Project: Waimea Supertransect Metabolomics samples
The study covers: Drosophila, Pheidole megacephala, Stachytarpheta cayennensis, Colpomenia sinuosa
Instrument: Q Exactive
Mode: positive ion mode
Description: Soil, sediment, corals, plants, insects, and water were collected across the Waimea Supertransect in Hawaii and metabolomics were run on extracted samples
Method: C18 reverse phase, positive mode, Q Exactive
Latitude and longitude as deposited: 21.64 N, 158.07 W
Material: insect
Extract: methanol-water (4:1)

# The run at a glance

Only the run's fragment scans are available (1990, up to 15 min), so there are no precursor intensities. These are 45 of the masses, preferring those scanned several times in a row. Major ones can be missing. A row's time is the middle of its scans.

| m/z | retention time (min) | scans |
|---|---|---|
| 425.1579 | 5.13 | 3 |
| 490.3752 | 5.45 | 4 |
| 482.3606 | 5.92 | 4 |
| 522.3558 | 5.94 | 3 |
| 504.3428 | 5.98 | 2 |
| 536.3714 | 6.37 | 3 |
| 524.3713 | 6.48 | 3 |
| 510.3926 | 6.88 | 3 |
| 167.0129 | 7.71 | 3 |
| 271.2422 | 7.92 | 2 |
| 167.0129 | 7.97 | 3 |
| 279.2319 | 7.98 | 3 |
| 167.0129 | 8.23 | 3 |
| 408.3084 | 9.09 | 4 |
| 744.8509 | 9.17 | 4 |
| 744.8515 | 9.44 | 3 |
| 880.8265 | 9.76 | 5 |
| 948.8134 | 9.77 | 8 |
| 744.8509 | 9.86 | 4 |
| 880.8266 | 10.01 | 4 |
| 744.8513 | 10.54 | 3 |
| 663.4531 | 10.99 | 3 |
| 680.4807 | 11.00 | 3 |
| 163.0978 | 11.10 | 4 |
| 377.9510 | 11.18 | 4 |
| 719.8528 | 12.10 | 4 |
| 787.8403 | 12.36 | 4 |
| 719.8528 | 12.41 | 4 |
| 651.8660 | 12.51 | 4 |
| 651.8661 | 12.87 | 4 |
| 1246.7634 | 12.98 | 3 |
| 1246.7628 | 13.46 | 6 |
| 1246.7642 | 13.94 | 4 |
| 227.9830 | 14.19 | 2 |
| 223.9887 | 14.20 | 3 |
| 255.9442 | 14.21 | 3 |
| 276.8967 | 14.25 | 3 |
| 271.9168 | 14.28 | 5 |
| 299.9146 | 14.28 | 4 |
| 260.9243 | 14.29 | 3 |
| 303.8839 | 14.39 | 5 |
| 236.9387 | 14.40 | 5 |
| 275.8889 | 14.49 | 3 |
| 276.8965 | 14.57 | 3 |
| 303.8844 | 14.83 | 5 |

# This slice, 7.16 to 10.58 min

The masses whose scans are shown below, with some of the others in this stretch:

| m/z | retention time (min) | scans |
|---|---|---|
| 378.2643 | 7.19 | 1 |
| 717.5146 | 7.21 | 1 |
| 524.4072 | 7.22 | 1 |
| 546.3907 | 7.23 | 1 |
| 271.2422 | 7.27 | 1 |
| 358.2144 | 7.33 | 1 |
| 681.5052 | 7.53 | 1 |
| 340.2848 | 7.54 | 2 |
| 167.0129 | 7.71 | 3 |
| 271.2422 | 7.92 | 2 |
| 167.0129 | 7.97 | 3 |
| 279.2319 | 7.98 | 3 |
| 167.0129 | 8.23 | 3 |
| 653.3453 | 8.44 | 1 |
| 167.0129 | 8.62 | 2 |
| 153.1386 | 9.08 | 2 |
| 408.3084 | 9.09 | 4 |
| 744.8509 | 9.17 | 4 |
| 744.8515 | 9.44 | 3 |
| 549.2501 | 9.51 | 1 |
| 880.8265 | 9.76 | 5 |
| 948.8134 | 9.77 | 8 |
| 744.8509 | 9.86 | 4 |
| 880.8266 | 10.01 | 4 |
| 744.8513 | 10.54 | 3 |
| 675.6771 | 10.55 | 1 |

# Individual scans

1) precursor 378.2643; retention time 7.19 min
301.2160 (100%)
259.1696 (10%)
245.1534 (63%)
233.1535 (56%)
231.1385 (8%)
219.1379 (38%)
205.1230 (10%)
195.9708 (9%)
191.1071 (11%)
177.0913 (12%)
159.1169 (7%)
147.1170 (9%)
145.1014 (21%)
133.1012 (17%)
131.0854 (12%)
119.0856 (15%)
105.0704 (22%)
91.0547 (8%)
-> Composition C22H36NO4+; not identified further. Estimated probability 1.00.
Peak assignments:
  91.0547 C7H7+
  105.0704 C8H9+
  119.0856 C9H11+
  131.0854 C10H11+
  133.1012 C10H13+
  145.1014 C11H13+
  147.1170 C11H15+
  159.1169 C12H15+
  177.0913 C11H13O2+
  191.1071 C12H15O2+
  205.1230 C13H17O2+
  219.1379 C14H19O2+
  231.1385 C15H19O2+
  233.1535 C15H21O2+
  245.1534 C16H21O2+
  259.1696 C17H23O2+
  301.2160 C20H29O2+

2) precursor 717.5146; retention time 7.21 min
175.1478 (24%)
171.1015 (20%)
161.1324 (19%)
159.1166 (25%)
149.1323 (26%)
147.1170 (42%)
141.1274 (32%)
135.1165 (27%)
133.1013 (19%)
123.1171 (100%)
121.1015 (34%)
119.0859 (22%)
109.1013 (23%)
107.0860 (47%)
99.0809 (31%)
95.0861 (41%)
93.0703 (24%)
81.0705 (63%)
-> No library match. Formula candidates: C39H73O11+, score 0.75. If right, neutral C39H72O11, [M+H]+. Assuming C39H73O11+: fragments: 175.1478 C13H19+, 171.1015 C9H15O3+, 161.1324 C12H17+, 159.1166 C12H15+, 149.1323 C11H17+, 147.1170 C11H15+, 141.1274 C9H17O+, 135.1165 C10H15+, 133.1013 C10H13+, 123.1171 C9H15+, 121.1015 C9H13+, 119.0859 C9H11+, 109.1013 C8H13+, 107.0860 C8H11+, 99.0809 C6H11O+, 95.0861 C7H11+, 93.0703 C7H9+, 81.0705 C6H9+.

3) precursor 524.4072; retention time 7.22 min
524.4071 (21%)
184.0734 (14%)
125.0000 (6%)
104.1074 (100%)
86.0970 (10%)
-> Composition C27H59NO6P+; not identified further. Estimated probability 1.00.
Peak assignments:
  86.0970 C5H12N+
  104.1074 C5H14NO+
  125.0000 C2H6O4P+
  184.0734 C5H15NO4P+
  524.4071 C27H59NO6P+ precursor

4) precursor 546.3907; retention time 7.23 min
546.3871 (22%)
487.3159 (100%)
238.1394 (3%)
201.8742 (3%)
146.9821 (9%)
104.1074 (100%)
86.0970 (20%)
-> [M+Na]+ of C27H58NO6P; a weak lead is Edelfosine, CCCCCCCCCCCCCCCCCCOCC(COP(=O)([O-])OCC[N+](C)(C)C)OC or something close to it. Estimated probability 0.63.
Peak assignments:
  86.0970 C5H12N+
  104.1074 C5H14NO+
  146.9821 C2H5NaO4P+
  487.3159 C24H49NaO6P+
  546.3871 C27H58NNaO6P+ precursor

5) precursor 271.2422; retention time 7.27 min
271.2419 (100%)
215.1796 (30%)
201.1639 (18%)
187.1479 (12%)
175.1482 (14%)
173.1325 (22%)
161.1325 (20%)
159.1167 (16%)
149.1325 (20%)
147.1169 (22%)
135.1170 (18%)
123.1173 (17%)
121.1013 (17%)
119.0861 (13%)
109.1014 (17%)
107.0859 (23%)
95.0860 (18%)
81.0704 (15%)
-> Composition C20H31+; not identified further. Estimated probability 1.00.
Peak assignments:
  81.0704 C6H9+
  95.0860 C7H11+
  107.0859 C8H11+
  109.1014 C8H13+
  119.0861 C9H11+
  121.1013 C9H13+
  123.1173 C9H15+
  135.1170 C10H15+
  147.1169 C11H15+
  149.1325 C11H17+
  159.1167 C12H15+
  161.1325 C12H17+
  173.1325 C13H17+
  175.1482 C13H19+
  187.1479 C14H19+
  201.1639 C15H21+
  215.1796 C16H23+
  271.2419 C20H31+ precursor

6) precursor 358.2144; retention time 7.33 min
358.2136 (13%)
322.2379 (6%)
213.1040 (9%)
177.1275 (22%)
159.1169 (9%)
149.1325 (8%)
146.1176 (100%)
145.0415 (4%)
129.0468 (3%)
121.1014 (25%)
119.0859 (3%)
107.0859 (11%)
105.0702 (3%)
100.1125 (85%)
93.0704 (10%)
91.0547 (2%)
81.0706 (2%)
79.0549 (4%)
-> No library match. Formula candidates: C18H33NO4P+, score 0.39.

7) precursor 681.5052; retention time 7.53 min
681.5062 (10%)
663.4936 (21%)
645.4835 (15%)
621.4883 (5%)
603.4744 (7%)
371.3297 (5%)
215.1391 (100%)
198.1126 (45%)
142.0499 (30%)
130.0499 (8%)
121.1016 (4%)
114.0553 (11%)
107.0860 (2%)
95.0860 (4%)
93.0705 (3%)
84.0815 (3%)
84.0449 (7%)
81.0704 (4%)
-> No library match. Formula candidates: C38H69N2O8+, score 0.74. If right, neutral C38H68N2O8, [M+H]+. Assuming C38H69N2O8+: assigned ions: 663.4936 C38H67N2O7+, 645.4835 C38H65N2O6+, 603.4744 C36H63N2O5+, 215.1391 C10H19N2O3+, 198.1126 C10H16NO3+, 142.0499 C6H8NO3+, 130.0499 C5H8NO3+, 114.0553 C5H8NO2+, 84.0449 C4H6NO+.

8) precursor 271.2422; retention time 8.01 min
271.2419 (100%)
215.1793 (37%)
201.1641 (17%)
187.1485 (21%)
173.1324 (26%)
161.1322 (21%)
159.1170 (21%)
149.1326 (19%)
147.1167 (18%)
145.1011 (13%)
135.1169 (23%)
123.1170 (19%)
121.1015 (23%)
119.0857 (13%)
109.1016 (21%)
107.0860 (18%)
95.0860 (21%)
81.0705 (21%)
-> Composition C20H31+; not identified further. Estimated probability 1.00.
Peak assignments:
  81.0705 C6H9+
  95.0860 C7H11+
  107.0860 C8H11+
  109.1016 C8H13+
  119.0857 C9H11+
  121.1015 C9H13+
  123.1170 C9H15+
  135.1169 C10H15+
  145.1011 C11H13+
  147.1167 C11H15+
  149.1326 C11H17+
  159.1170 C12H15+
  161.1322 C12H17+
  173.1324 C13H17+
  187.1485 C14H19+
  201.1641 C15H21+
  215.1793 C16H23+
  271.2419 C20H31+ precursor

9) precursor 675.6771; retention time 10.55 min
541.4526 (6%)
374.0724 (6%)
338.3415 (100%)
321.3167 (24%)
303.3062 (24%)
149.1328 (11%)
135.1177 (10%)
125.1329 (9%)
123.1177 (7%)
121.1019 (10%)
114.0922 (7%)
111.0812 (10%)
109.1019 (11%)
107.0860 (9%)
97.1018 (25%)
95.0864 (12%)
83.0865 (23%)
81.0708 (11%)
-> Composition C44H87N2O2+; not identified further. Estimated probability 0.99. Class: Fatty Acyls.
Peak assignments:
  81.0708 C6H9+
  83.0865 C6H11+
  95.0864 C7H11+
  97.1018 C7H13+
  107.0860 C8H11+
  109.1019 C8H13+
  111.0812 C7H11O+
  114.0922 C6H12NO+
  121.1019 C9H13+
  123.1177 C9H15+
  125.1329 C9H17+
  135.1177 C10H15+
  149.1328 C11H17+
  303.3062 C22H39+
  321.3167 C22H41O+
  338.3415 C22H44NO+

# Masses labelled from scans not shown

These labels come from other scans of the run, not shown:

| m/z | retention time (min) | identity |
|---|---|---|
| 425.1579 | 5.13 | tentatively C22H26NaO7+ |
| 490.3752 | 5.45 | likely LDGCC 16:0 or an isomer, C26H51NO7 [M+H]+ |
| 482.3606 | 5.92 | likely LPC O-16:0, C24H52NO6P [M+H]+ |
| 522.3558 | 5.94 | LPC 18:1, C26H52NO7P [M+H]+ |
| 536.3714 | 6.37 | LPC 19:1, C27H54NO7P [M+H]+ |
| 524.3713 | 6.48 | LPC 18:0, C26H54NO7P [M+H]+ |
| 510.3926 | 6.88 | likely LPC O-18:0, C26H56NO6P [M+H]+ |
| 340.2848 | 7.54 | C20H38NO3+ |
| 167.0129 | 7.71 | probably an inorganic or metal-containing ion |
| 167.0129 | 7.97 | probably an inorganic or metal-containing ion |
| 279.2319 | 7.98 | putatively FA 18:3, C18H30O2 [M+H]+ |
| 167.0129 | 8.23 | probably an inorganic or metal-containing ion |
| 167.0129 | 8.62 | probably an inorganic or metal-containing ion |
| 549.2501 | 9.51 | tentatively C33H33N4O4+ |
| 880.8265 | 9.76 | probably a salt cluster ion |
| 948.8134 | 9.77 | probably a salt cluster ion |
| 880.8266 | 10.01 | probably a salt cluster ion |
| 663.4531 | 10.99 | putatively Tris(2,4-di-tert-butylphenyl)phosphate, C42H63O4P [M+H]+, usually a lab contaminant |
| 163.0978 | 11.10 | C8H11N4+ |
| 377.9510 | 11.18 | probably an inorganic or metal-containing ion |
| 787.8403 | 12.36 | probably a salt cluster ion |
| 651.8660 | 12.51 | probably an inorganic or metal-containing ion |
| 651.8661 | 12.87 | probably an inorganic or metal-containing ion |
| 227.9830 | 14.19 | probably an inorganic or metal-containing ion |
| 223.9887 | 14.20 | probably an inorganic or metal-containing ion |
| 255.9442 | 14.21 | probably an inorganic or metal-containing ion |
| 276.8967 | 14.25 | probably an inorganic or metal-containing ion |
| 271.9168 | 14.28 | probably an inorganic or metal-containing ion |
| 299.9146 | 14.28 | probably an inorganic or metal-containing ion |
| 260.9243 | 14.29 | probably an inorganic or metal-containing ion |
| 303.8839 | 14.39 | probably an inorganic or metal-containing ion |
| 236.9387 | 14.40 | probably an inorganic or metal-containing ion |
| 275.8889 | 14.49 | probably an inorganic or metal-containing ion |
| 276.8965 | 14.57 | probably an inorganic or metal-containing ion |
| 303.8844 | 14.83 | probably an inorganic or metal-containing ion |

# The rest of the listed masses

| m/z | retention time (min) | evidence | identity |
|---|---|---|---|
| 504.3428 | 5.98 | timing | probably [M+Na]+ of the molecule that gives 482.3606 (likely LPC O-16:0) |
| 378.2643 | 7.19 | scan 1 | C22H36NO4+ |
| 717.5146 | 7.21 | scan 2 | unassigned |
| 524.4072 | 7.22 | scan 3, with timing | probably [M+H]+ of the molecule that gives 546.3907 (tentatively Edelfosine or an isomer) |
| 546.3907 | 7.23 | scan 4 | tentatively Edelfosine or an isomer, C27H58NO6P [M+Na]+ |
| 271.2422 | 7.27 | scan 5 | C20H31+ |
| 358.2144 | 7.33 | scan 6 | unassigned |
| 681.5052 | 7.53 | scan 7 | unassigned |
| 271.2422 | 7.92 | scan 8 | C20H31+ |
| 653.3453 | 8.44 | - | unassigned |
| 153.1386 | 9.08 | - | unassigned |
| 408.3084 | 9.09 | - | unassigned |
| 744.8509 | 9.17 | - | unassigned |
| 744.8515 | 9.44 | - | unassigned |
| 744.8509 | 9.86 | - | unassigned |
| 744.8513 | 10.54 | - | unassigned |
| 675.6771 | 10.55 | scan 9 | C44H87N2O2+ |
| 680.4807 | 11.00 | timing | probably [M+NH4]+ of the molecule that gives 663.4531 (putatively Tris(2,4-di-tert-butylphenyl)phosphate), usually a lab contaminant |
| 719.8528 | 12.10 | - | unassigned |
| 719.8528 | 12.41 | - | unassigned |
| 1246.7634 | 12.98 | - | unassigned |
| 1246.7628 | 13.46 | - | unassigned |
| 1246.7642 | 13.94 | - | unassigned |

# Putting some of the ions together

- At 5.92 min, 2 masses probably come from one molecule, likely LPC O-16:0 (C24H52NO6P): 482.3606 [M+H]+ and 504.3428 [M+Na]+.
- At 7.23 min, 2 masses probably come from one molecule, tentatively Edelfosine or an isomer (C27H58NO6P): 546.3907 [M+Na]+ and 524.4072 [M+H]+.
- At 10.99 min, 2 masses probably come from one molecule, putatively Tris(2,4-di-tert-butylphenyl)phosphate (C42H63O4P), usually a lab contaminant: 663.4531 [M+H]+ and 680.4807 [M+NH4]+.